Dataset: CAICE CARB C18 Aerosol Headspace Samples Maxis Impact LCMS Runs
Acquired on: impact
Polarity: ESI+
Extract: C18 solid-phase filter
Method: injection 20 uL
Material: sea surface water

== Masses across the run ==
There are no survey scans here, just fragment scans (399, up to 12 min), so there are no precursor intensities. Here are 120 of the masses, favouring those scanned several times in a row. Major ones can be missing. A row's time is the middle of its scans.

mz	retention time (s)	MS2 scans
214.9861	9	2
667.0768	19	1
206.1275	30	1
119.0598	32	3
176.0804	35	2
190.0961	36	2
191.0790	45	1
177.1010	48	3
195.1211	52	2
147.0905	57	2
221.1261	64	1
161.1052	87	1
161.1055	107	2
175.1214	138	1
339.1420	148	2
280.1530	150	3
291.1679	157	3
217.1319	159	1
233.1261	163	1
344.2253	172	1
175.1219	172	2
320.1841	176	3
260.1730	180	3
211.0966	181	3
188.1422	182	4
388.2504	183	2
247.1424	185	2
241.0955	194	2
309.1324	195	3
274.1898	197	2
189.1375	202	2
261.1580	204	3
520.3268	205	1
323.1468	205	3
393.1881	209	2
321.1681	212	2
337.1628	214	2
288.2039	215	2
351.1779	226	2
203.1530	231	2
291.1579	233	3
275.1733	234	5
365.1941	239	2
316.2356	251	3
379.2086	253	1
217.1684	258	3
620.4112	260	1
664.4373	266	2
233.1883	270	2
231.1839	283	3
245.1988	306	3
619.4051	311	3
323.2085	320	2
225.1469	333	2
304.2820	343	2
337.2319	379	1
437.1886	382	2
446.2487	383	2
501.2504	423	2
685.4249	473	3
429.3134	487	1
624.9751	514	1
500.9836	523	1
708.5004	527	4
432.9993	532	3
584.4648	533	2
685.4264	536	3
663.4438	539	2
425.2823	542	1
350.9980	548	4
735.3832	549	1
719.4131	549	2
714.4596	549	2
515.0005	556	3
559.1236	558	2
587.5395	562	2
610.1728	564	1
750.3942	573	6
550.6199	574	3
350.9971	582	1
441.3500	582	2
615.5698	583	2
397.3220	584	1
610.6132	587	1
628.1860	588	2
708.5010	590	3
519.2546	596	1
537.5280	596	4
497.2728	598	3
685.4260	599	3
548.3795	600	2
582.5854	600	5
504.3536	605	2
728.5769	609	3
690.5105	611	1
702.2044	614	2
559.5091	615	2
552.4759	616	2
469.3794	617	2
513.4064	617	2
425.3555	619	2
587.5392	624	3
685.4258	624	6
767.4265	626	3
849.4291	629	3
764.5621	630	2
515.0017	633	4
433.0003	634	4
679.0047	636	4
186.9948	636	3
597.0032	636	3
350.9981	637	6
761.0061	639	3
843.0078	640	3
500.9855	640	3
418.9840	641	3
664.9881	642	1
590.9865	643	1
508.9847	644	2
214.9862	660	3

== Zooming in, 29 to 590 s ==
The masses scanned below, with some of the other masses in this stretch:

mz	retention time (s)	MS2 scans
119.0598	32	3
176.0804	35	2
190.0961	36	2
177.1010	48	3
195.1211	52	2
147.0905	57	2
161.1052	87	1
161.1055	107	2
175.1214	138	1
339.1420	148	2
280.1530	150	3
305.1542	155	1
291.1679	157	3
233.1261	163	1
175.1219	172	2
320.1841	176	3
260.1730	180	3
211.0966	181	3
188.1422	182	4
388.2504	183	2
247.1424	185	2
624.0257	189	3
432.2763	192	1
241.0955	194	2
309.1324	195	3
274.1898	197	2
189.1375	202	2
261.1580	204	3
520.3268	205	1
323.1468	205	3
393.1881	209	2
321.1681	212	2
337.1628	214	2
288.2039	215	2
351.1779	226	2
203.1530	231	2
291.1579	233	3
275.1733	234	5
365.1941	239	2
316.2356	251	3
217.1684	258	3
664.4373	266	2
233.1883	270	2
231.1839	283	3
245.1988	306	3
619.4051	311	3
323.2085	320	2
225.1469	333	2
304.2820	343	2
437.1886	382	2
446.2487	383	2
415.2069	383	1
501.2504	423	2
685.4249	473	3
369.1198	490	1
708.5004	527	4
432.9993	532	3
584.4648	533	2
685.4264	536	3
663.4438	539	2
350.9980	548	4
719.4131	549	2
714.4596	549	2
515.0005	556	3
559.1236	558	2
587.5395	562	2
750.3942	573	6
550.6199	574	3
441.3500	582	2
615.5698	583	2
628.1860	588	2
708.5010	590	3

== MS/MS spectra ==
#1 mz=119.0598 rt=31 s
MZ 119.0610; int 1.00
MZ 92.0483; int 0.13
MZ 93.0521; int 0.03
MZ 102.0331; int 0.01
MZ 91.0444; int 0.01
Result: Likely formula C7H6N2 ([M+H]+, ion C7H7N2+).
Peak formulas, by exact mass:
- 92.0483: C6H6N+ (loss of HCN)
- 102.0331: C7H4N+ (loss of NH3)
- 119.0610: C7H7N2+ (precursor)
Structure candidates for C7H6N2 [M+H]+, most likely first:
- 0.07 4-Aminobenzonitrile, N#Cc1ccc(N)cc1
- 0.04 3-Aminobenzonitril, N#Cc1cccc(N)c1
- 0.89 something else

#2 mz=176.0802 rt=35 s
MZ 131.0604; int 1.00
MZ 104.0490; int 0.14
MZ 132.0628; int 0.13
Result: Likely formula C9H9N3O ([M+H]+, ion C9H10N3O+).
Peak formulas, by exact mass:
- 104.0490: C7H6N+ (loss of C2H4N2O)
- 131.0604: C8H7N2+ (loss of CH3NO)
Structure candidates for C9H9N3O [M+H]+, most likely first:
- 0.45 N-(1H-benzimidazol-2-ylmethyl)formamide, O=CNCc1nc2ccccc2[nH]1
- 0.04 N-(2H-quinazolin-3-yl)formamide, O=CNN1C=c2ccccc2=NC1
- 0.51 something else

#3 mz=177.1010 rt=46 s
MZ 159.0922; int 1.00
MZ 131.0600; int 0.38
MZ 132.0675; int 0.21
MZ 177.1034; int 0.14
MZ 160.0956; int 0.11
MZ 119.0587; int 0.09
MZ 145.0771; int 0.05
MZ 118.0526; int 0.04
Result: Likely formula C10H12N2O ([M+H]+, ion C10H13N2O+).
Peak formulas, by exact mass:
- 119.0587: C7H7N2+ (loss of C3H6O)
- 131.0600: C8H7N2+ (loss of C2H6O)
- 145.0771: C9H9N2+ (loss of CH4O)
- 159.0922: C10H11N2+ (loss of H2O)
- 177.1034: C10H13N2O+ (precursor)
Structure candidates for C10H12N2O [M+H]+, most likely first:
- 0.45 3-(1H-benzimidazol-2-yl)propan-1-ol, OCCCc1nc2ccccc2[nH]1
- 0.55 something else

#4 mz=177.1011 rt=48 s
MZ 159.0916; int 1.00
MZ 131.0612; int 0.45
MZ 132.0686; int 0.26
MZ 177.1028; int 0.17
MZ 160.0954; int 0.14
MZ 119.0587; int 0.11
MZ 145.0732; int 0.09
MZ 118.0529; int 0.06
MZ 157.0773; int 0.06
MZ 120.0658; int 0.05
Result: Likely formula C10H12N2O ([M+H]+, ion C10H13N2O+).
Peak formulas, by exact mass:
- 119.0587: C7H7N2+ (loss of C3H6O)
- 131.0612: C8H7N2+ (loss of C2H6O)
- 159.0916: C10H11N2+ (loss of H2O)
- 177.1028: C10H13N2O+ (precursor)
Structure candidates for C10H12N2O [M+H]+, most likely first:
- 0.45 3-(1H-benzimidazol-2-yl)propan-1-ol, OCCCc1nc2ccccc2[nH]1
- 0.55 something else

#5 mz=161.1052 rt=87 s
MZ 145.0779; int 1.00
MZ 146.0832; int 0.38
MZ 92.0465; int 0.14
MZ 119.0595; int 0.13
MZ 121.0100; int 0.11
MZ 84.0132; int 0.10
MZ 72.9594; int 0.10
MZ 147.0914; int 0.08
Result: Likely formula C10H12N2 ([M+H]+, ion C10H13N2+).
Peak formulas, by exact mass:
- 119.0595: C7H7N2+ (loss of C3H6)
- 145.0779: C9H9N2+ (loss of CH4)
- 147.0914: C9H11N2+ (loss of CH2)

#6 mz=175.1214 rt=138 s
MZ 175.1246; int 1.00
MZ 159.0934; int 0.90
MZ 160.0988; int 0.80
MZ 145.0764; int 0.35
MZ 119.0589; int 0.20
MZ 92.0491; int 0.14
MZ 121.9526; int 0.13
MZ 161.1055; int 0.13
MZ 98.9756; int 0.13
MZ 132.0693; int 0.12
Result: Likely formula C11H14N2 ([M+H]+, ion C11H15N2+).
Peak formulas, by exact mass:
- 92.0491: C6H6N+ (loss of C5H9N)
- 119.0589: C7H7N2+ (loss of C4H8)
- 145.0764: C9H9N2+ (loss of C2H6)
- 159.0934: C10H11N2+ (loss of CH4)
- 161.1055: C10H13N2+ (loss of CH2)
- 175.1246: C11H15N2+ (precursor)
Structure candidates for C11H14N2 [M+H]+, most likely first:
- 0.37 2-tert-butyl-1H-benzimidazole, CC(C)(C)c1nc2ccccc2[nH]1
- 0.04 2-tert-butyl-1H-pyrrolo[2,3-b]pyridine, CC(C)(C)c1cc2cccnc2[nH]1
- 0.59 something else

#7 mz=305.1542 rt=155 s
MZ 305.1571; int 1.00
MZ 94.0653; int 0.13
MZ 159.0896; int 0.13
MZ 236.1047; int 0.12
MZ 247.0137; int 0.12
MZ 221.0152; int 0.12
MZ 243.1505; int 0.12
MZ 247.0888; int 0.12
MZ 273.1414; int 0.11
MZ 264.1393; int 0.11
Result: Tentative composition C12H26NaO7+. This ion alone may not settle the call. Some main peaks are unassigned, so the spectrum may be mixed.

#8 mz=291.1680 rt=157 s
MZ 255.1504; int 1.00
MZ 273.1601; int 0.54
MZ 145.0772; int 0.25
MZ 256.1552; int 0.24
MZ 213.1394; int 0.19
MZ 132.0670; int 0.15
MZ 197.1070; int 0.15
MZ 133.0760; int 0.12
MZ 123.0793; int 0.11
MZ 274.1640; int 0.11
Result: Likely formula C16H22N2O3 ([M+H]+, ion C16H23N2O3+).
Peak formulas, by exact mass:
- 123.0793: C8H11O+ (loss of C8H12N2O2)
- 132.0670: C5H10NO3+ (loss of C11H13N)
- 133.0760: C8H9N2+ (loss of C8H14O3)
- 145.0772: C9H9N2+ (loss of C7H14O3)
- 197.1070: C13H13N2+
- 213.1394: C14H17N2+ (loss of C2H6O3)
- 255.1504: C16H19N2O+ (loss of 2 H2O)
- 273.1601: C16H21N2O2+ (loss of H2O)

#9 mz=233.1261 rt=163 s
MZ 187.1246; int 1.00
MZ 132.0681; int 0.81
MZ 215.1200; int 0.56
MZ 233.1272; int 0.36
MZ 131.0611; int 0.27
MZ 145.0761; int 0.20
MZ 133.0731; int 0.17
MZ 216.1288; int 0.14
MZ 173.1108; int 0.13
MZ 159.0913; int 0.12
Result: Likely formula C13H16N2O2 ([M+H]+, ion C13H17N2O2+). Likely class: Benzimidazoles.
Peak formulas, by exact mass:
- 131.0611: C8H7N2+ (loss of C5H10O2)
- 145.0761: C9H9N2+ (loss of C4H8O2)
- 159.0913: C10H11N2+ (loss of C3H6O2)
- 187.1246: C12H15N2+ (loss of CH2O2)
- 215.1200: C13H15N2O+ (loss of H2O)
- 233.1272: C13H17N2O2+ (precursor)
Structure candidates for C13H16N2O2 [M+H]+, most likely first:
- 0.29 Pirmagrel, O=C(O)CCCCCc1cccc2cncn12
- 0.06 4-(1H-benzimidazol-2-yl)-3,3-dimethylbutanoic acid, CC(C)(CC(=O)O)Cc1nc2ccccc2[nH]1
- 0.06 6-(1H-benzimidazol-2-yl)hexanoic acid, O=C(O)CCCCCc1nc2ccccc2[nH]1
- 0.59 something else

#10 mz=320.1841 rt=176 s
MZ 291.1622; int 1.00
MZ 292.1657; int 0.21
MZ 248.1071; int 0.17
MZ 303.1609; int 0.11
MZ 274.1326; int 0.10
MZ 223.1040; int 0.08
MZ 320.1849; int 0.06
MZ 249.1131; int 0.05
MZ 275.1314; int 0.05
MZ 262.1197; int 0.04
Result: Formula only (level 4): ion C18H26NO4+; adduct uncertain.
Peak formulas, by exact mass:
- 291.1622: C17H23O4+ (loss of CH3N)
- 303.1609: C18H23O4+ (loss of NH3)
- 320.1849: C18H26NO4+ (precursor)

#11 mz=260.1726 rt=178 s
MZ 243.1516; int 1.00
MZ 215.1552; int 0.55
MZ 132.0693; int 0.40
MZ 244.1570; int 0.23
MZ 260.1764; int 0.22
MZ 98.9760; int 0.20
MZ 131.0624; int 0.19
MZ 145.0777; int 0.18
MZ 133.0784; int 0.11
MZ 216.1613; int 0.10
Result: Likely formula C15H21N3O ([M+H]+, ion C15H22N3O+).
Peak formulas, by exact mass:
- 145.0777: C9H9N2+ (loss of C6H13NO)
- 215.1552: C14H19N2+ (loss of CH3NO)
- 243.1516: C15H19N2O+ (loss of NH3)
- 260.1764: C15H22N3O+ (precursor)
Structure candidates for C15H21N3O [M+H]+, most likely first:
- 0.18 NC(=O)CCCCCCCc1nc2ccccc2[nH]1 (in silico)
- 0.82 something else

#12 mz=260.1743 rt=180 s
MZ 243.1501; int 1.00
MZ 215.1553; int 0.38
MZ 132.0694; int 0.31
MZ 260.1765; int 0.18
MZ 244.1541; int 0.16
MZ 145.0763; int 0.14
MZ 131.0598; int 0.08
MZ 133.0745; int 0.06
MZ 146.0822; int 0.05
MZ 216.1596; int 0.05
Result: Likely formula C15H21N3O ([M+H]+, ion C15H22N3O+).
Peak formulas, by exact mass:
- 131.0598: C8H7N2+ (loss of C7H15NO)
- 145.0763: C9H9N2+ (loss of C6H13NO)
- 215.1553: C14H19N2+ (loss of CH3NO)
- 243.1501: C15H19N2O+ (loss of NH3)
- 260.1765: C15H22N3O+ (precursor)
Structure candidates for C15H21N3O [M+H]+, most likely first:
- 0.18 NC(=O)CCCCCCCc1nc2ccccc2[nH]1 (in silico)
- 0.82 something else

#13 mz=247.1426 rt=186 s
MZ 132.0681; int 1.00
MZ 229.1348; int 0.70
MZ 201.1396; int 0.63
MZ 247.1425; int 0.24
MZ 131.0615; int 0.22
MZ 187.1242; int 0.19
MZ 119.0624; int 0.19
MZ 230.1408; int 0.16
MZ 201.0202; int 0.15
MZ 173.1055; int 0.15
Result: The ion is C14H19N2O2+.
Peak formulas, by exact mass:
- 131.0615: C8H7N2+ (loss of C6H12O2)
- 173.1055: C11H13N2+ (loss of C3H6O2)
- 187.1242: C12H15N2+ (loss of C2H4O2)
- 201.1396: C13H17N2+ (loss of CH2O2)
- 229.1348: C14H17N2O+ (loss of H2O)
- 247.1425: C14H19N2O2+ (precursor)

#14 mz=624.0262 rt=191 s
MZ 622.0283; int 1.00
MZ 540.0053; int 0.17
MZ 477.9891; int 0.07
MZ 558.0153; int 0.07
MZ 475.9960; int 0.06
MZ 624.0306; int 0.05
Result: Likely inorganic or metal-containing ion. This scan alone may not settle the call.

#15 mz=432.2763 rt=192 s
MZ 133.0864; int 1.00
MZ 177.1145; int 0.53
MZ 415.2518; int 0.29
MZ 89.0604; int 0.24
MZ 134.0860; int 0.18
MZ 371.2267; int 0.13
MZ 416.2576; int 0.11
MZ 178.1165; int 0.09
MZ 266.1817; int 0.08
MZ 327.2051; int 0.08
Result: The ion is C18H42NO10+. Likely class: Organooxygen compounds.
Peak formulas, by exact mass:
- 89.0604: C4H9O2+
- 133.0864: C6H13O3+
- 371.2267: C16H35O9+ (loss of C2H7NO)
- 415.2518: C18H39O10+ (loss of NH3)

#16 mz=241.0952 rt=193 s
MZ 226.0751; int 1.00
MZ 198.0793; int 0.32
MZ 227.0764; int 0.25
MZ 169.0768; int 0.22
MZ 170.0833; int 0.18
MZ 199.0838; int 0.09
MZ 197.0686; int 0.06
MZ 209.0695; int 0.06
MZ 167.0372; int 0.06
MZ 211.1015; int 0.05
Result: Likely formula C14H12N2O2 ([M+H]+, ion C14H13N2O2+).
Peak formulas, by exact mass:
- 169.0768: C11H9N2+ (loss of C3H4O2)
- 197.0686: C12H9N2O+ (loss of C2H4O)
- 209.0695: C13H9N2O+ (loss of CH4O)
Structure candidates for C14H12N2O2 [M+H]+, most likely first:
- 0.22 2-(1H-benzimidazol-2-yl)-6-methoxyphenol, COc1cccc(-c2nc3ccccc3[nH]2)c1O
- 0.12 4-(1H-benzimidazol-2-yl)-2-methoxyphenol, COc1cc(-c2nc3ccccc3[nH]2)ccc1O
- 0.66 something else

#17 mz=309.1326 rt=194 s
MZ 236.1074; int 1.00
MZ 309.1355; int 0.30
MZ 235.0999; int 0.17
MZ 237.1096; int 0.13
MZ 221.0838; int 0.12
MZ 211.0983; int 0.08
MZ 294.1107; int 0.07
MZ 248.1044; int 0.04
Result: Likely metal adduct ion.

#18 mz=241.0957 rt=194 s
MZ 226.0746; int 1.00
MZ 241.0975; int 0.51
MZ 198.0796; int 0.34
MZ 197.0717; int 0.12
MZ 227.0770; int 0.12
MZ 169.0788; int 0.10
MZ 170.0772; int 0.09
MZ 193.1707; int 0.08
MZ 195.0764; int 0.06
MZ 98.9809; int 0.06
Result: Likely formula C14H12N2O2 ([M+H]+, ion C14H13N2O2+).
Peak formulas, by exact mass:
- 197.0717: C12H9N2O+ (loss of C2H4O)
- 241.0975: C14H13N2O2+ (precursor)
Structure candidates for C14H12N2O2 [M+H]+, most likely first:
- 0.06 4-(1H-benzimidazol-2-yl)-2-methoxyphenol, COc1cc(-c2nc3ccccc3[nH]2)ccc1O
- 0.05 1,8-dimethoxyphenazine, COc1ccc2nc3cccc(OC)c3nc2c1
- 0.89 something else

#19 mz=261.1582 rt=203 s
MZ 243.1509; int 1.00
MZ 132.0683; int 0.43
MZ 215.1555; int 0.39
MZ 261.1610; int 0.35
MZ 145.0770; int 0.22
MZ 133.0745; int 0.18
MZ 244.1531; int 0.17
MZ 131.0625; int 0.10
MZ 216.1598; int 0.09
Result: Likely formula C15H20N2O2 ([M+H]+, ion C15H21N2O2+).
Peak formulas, by exact mass:
- 145.0770: C9H9N2+ (loss of C6H12O2)
- 215.1555: C14H19N2+ (loss of CH2O2)
- 243.1509: C15H19N2O+ (loss of H2O)
- 261.1610: C15H21N2O2+ (precursor)

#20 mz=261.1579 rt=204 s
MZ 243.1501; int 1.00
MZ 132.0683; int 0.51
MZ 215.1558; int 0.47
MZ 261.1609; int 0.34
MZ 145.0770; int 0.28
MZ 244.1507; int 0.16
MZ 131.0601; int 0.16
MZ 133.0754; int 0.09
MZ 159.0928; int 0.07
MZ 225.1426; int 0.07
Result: Likely formula C15H20N2O2 ([M+H]+, ion C15H21N2O2+).
Peak formulas, by exact mass:
- 131.0601: C8H7N2+ (loss of C7H14O2)
- 133.0754: C8H9N2+ (loss of C7H12O2)
- 145.0770: C9H9N2+ (loss of C6H12O2)
- 159.0928: C10H11N2+ (loss of C5H10O2)
- 215.1558: C14H19N2+ (loss of CH2O2)
- 243.1501: C15H19N2O+ (loss of H2O)
- 261.1609: C15H21N2O2+ (precursor)
Structure candidates for C15H20N2O2 [M+H]+, most likely first:
- 0.21 O=C(O)CCCCCCCc1nc2ccccc2[nH]1 (in silico)
- 0.79 something else

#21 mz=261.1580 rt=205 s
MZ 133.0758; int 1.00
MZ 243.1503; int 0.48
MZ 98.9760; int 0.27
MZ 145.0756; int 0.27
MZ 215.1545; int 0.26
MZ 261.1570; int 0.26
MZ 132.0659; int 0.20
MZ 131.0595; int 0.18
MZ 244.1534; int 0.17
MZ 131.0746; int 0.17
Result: Tentative composition C15H21N2O2+.
Peak formulas, by exact mass:
- 131.0595: C8H7N2+ (loss of C7H14O2)
- 133.0758: C8H9N2+ (loss of C7H12O2)
- 145.0756: C9H9N2+ (loss of C6H12O2)
- 215.1545: C14H19N2+ (loss of CH2O2)
- 243.1503: C15H19N2O+ (loss of H2O)
- 261.1570: C15H21N2O2+ (precursor)
Structure candidates for C15H20N2O2 [M+H]+, most likely first:
- 0.10 8-imidazo[1,5-a]pyridin-5-yloctanoic acid, O=C(O)CCCCCCCc1cccc2cncn12
- 0.90 something else

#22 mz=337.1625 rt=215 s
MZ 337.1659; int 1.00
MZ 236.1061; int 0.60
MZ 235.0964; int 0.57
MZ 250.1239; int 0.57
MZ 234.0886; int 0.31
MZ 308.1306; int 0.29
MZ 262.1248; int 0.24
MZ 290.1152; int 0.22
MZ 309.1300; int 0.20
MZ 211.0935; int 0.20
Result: Precursor loses C2H4 to 309.1300. No confident formula. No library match.

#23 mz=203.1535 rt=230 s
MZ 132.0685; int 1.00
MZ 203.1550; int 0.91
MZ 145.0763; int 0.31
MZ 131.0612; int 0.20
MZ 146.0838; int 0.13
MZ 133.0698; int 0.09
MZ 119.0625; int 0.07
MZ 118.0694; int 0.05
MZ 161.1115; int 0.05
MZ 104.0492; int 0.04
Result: Likely formula C13H18N2 ([M+H]+, ion C13H19N2+). Likely class: Benzimidazoles.
Peak formulas, by exact mass:
- 104.0492: C7H6N+ (loss of C6H13N)
- 131.0612: C8H7N2+ (loss of C5H12)
- 145.0763: C9H9N2+ (loss of C4H10)
- 203.1550: C13H19N2+ (precursor)
Structure candidates for C13H18N2 [M+H]+, most likely first:
- 0.46 2-hexyl-1H-benzimidazole, CCCCCCc1nc2ccccc2[nH]1
- 0.54 something else

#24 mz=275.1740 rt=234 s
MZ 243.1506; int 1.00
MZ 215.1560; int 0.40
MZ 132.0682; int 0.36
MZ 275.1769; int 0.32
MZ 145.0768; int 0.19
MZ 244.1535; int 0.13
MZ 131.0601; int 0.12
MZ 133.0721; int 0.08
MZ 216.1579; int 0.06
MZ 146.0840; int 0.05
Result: Likely formula C16H22N2O2 ([M+H]+, ion C16H23N2O2+).
Peak formulas, by exact mass:
- 131.0601: C8H7N2+ (loss of C8H16O2)
- 145.0768: C9H9N2+ (loss of C7H14O2)
- 215.1560: C14H19N2+ (loss of C2H4O2)
- 243.1506: C15H19N2O+ (loss of CH4O)
- 275.1769: C16H23N2O2+ (precursor)
Structure candidates for C16H22N2O2 [M+H]+, most likely first:
- 0.22 COC(=O)CCCCCCCc1nc2ccccc2[nH]1 (in silico)
- 0.78 something else

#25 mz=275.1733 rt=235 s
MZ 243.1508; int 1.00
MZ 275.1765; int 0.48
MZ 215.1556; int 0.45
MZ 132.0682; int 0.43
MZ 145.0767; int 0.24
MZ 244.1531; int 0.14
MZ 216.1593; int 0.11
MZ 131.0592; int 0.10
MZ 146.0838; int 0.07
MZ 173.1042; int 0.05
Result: Likely formula C16H22N2O2 ([M+H]+, ion C16H23N2O2+).
Peak formulas, by exact mass:
- 131.0592: C8H7N2+ (loss of C8H16O2)
- 145.0767: C9H9N2+ (loss of C7H14O2)
- 215.1556: C14H19N2+ (loss of C2H4O2)
- 243.1508: C15H19N2O+ (loss of CH4O)
- 275.1765: C16H23N2O2+ (precursor)
Structure candidates for C16H22N2O2 [M+H]+, most likely first:
- 0.22 COC(=O)CCCCCCCc1nc2ccccc2[nH]1 (in silico)
- 0.78 something else

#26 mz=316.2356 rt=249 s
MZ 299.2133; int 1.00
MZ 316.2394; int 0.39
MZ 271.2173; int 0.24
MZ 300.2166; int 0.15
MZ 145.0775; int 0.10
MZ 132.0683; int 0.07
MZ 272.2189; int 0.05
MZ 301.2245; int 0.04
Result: Likely formula C19H29N3O ([M+H]+, ion C19H30N3O+).
Peak formulas, by exact mass:
- 145.0775: C9H9N2+ (loss of C10H21NO)
- 271.2173: C18H27N2+ (loss of CH3NO)
- 299.2133: C19H27N2O+ (loss of NH3)
- 316.2394: C19H30N3O+ (precursor)
Structure candidates for C19H29N3O [M+H]+, most likely first:
- 0.21 NC(=O)CCCCCCCCCCCc1nc2ccccc2[nH]1 (in silico)
- 0.79 something else

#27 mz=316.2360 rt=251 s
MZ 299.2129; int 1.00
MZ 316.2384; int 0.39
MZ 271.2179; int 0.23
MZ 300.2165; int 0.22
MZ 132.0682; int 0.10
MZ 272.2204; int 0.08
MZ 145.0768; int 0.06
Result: Likely formula C19H29N3O ([M+H]+, ion C19H30N3O+).
Peak formulas, by exact mass:
- 145.0768: C9H9N2+ (loss of C10H21NO)
- 271.2179: C18H27N2+ (loss of CH3NO)
- 299.2129: C19H27N2O+ (loss of NH3)
- 316.2384: C19H30N3O+ (precursor)
Structure candidates for C19H29N3O [M+H]+, most likely first:
- 0.21 NC(=O)CCCCCCCCCCCc1nc2ccccc2[nH]1 (in silico)
- 0.79 something else

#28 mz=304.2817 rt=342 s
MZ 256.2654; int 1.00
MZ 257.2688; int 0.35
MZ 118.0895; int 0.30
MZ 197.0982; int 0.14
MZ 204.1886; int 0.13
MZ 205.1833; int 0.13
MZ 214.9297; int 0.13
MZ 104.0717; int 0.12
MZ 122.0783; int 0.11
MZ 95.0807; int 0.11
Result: Tentative composition C17H38NO3+. This scan alone may not settle the call.
Peak formulas, by exact mass:
- 104.0717: C4H10NO2+
- 256.2654: C16H34NO+ (loss of CH4O2)
Structure candidates for C17H37NO3 [M+H]+, most likely first:
- 0.48 N,N-bis(2-hydroxyethyl)tridecan-1-amine oxide, CCCCCCCCCCCCC[N+]([O-])(CCO)CCO
- 0.52 something else

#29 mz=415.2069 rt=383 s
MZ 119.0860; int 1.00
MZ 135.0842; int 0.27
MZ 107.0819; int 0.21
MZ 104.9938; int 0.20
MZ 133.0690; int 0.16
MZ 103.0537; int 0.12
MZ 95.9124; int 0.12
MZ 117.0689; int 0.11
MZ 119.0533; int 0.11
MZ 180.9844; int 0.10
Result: The ion is C22H32NaO6+.
Peak formulas, by exact mass:
- 104.9938: C4H2NaO2+
- 119.0860: C9H11+

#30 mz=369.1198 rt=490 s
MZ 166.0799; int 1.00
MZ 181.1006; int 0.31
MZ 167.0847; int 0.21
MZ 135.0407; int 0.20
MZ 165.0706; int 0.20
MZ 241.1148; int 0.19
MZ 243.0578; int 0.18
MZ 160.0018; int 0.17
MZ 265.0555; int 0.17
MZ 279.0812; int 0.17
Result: Tentative composition C21H22O4P+. This scan alone may not settle the call.

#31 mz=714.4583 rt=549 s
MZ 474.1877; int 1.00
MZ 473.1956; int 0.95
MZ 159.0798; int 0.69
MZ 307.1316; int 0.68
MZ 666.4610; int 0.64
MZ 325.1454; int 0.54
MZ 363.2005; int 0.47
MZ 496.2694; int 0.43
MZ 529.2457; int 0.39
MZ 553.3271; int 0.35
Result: Precursor loses CH4S to 666.4610. No confident formula. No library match.

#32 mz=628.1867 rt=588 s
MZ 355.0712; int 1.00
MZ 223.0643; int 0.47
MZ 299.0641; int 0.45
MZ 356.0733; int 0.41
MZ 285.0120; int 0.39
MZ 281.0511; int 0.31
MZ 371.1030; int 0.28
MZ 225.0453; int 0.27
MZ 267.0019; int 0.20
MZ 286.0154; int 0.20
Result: Formula only (level 4): ion C27H34NO16+; adduct uncertain.
Peak formulas, by exact mass:
- 281.0511: C9H13O10+

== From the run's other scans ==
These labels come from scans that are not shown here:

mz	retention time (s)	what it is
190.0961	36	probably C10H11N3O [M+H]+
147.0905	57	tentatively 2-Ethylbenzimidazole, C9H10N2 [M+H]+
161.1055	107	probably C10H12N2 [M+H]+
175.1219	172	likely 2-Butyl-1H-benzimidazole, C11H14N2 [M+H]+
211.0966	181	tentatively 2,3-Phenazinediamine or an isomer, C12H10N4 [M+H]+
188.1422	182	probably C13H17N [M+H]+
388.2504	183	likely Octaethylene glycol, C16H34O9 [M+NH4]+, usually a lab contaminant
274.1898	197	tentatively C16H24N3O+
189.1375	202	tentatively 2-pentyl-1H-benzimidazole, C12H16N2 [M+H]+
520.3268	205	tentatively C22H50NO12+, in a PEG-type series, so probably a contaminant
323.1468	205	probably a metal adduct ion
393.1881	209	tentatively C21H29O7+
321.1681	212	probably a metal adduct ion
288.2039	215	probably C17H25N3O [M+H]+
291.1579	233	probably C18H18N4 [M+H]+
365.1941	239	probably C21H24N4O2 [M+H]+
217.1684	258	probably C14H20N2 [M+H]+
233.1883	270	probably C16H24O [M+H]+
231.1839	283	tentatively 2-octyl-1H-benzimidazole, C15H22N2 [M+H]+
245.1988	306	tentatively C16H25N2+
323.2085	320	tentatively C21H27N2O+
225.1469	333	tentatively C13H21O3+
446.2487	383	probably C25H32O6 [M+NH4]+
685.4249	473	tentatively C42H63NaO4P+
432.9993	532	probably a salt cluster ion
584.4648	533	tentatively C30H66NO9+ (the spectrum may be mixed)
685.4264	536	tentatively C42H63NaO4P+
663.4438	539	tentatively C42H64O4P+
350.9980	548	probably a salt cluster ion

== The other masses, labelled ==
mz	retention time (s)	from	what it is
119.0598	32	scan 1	probably C7H6N2 [M+H]+
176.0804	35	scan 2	probably C9H9N3O [M+H]+
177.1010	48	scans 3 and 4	probably C10H12N2O [M+H]+
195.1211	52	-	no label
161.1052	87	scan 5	probably C10H12N2 [M+H]+
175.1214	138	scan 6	probably C11H14N2 [M+H]+
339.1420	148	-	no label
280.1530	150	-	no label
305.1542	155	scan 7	tentatively C12H26NaO7+ (the spectrum may be mixed)
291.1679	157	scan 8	probably C16H22N2O3 [M+H]+
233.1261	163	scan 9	probably C13H16N2O2 [M+H]+
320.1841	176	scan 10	C18H26NO4+
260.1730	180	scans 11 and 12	probably C15H21N3O [M+H]+
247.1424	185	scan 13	C14H19N2O2+
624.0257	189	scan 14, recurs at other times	probably an inorganic or metal-containing ion (perhaps background, or a peak's tail)
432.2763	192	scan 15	C18H42NO10+, in a PEG-type series, so probably a contaminant
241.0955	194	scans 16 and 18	probably C14H12N2O2 [M+H]+
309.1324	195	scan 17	probably a metal adduct ion
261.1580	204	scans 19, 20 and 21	probably C15H20N2O2 [M+H]+
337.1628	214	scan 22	no label
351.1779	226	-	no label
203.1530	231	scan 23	probably C13H18N2 [M+H]+
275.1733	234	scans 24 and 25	probably C16H22N2O2 [M+H]+
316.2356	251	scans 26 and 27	probably C19H29N3O [M+H]+
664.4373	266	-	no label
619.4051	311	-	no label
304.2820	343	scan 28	tentatively C17H38NO3+
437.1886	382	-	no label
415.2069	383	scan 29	C22H32NaO6+
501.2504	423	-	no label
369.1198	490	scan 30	tentatively C21H22O4P+
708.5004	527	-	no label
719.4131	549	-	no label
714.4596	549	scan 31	no label
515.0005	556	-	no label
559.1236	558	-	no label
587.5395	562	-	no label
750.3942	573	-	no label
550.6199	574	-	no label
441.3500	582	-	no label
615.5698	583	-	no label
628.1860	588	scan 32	C27H34NO16+
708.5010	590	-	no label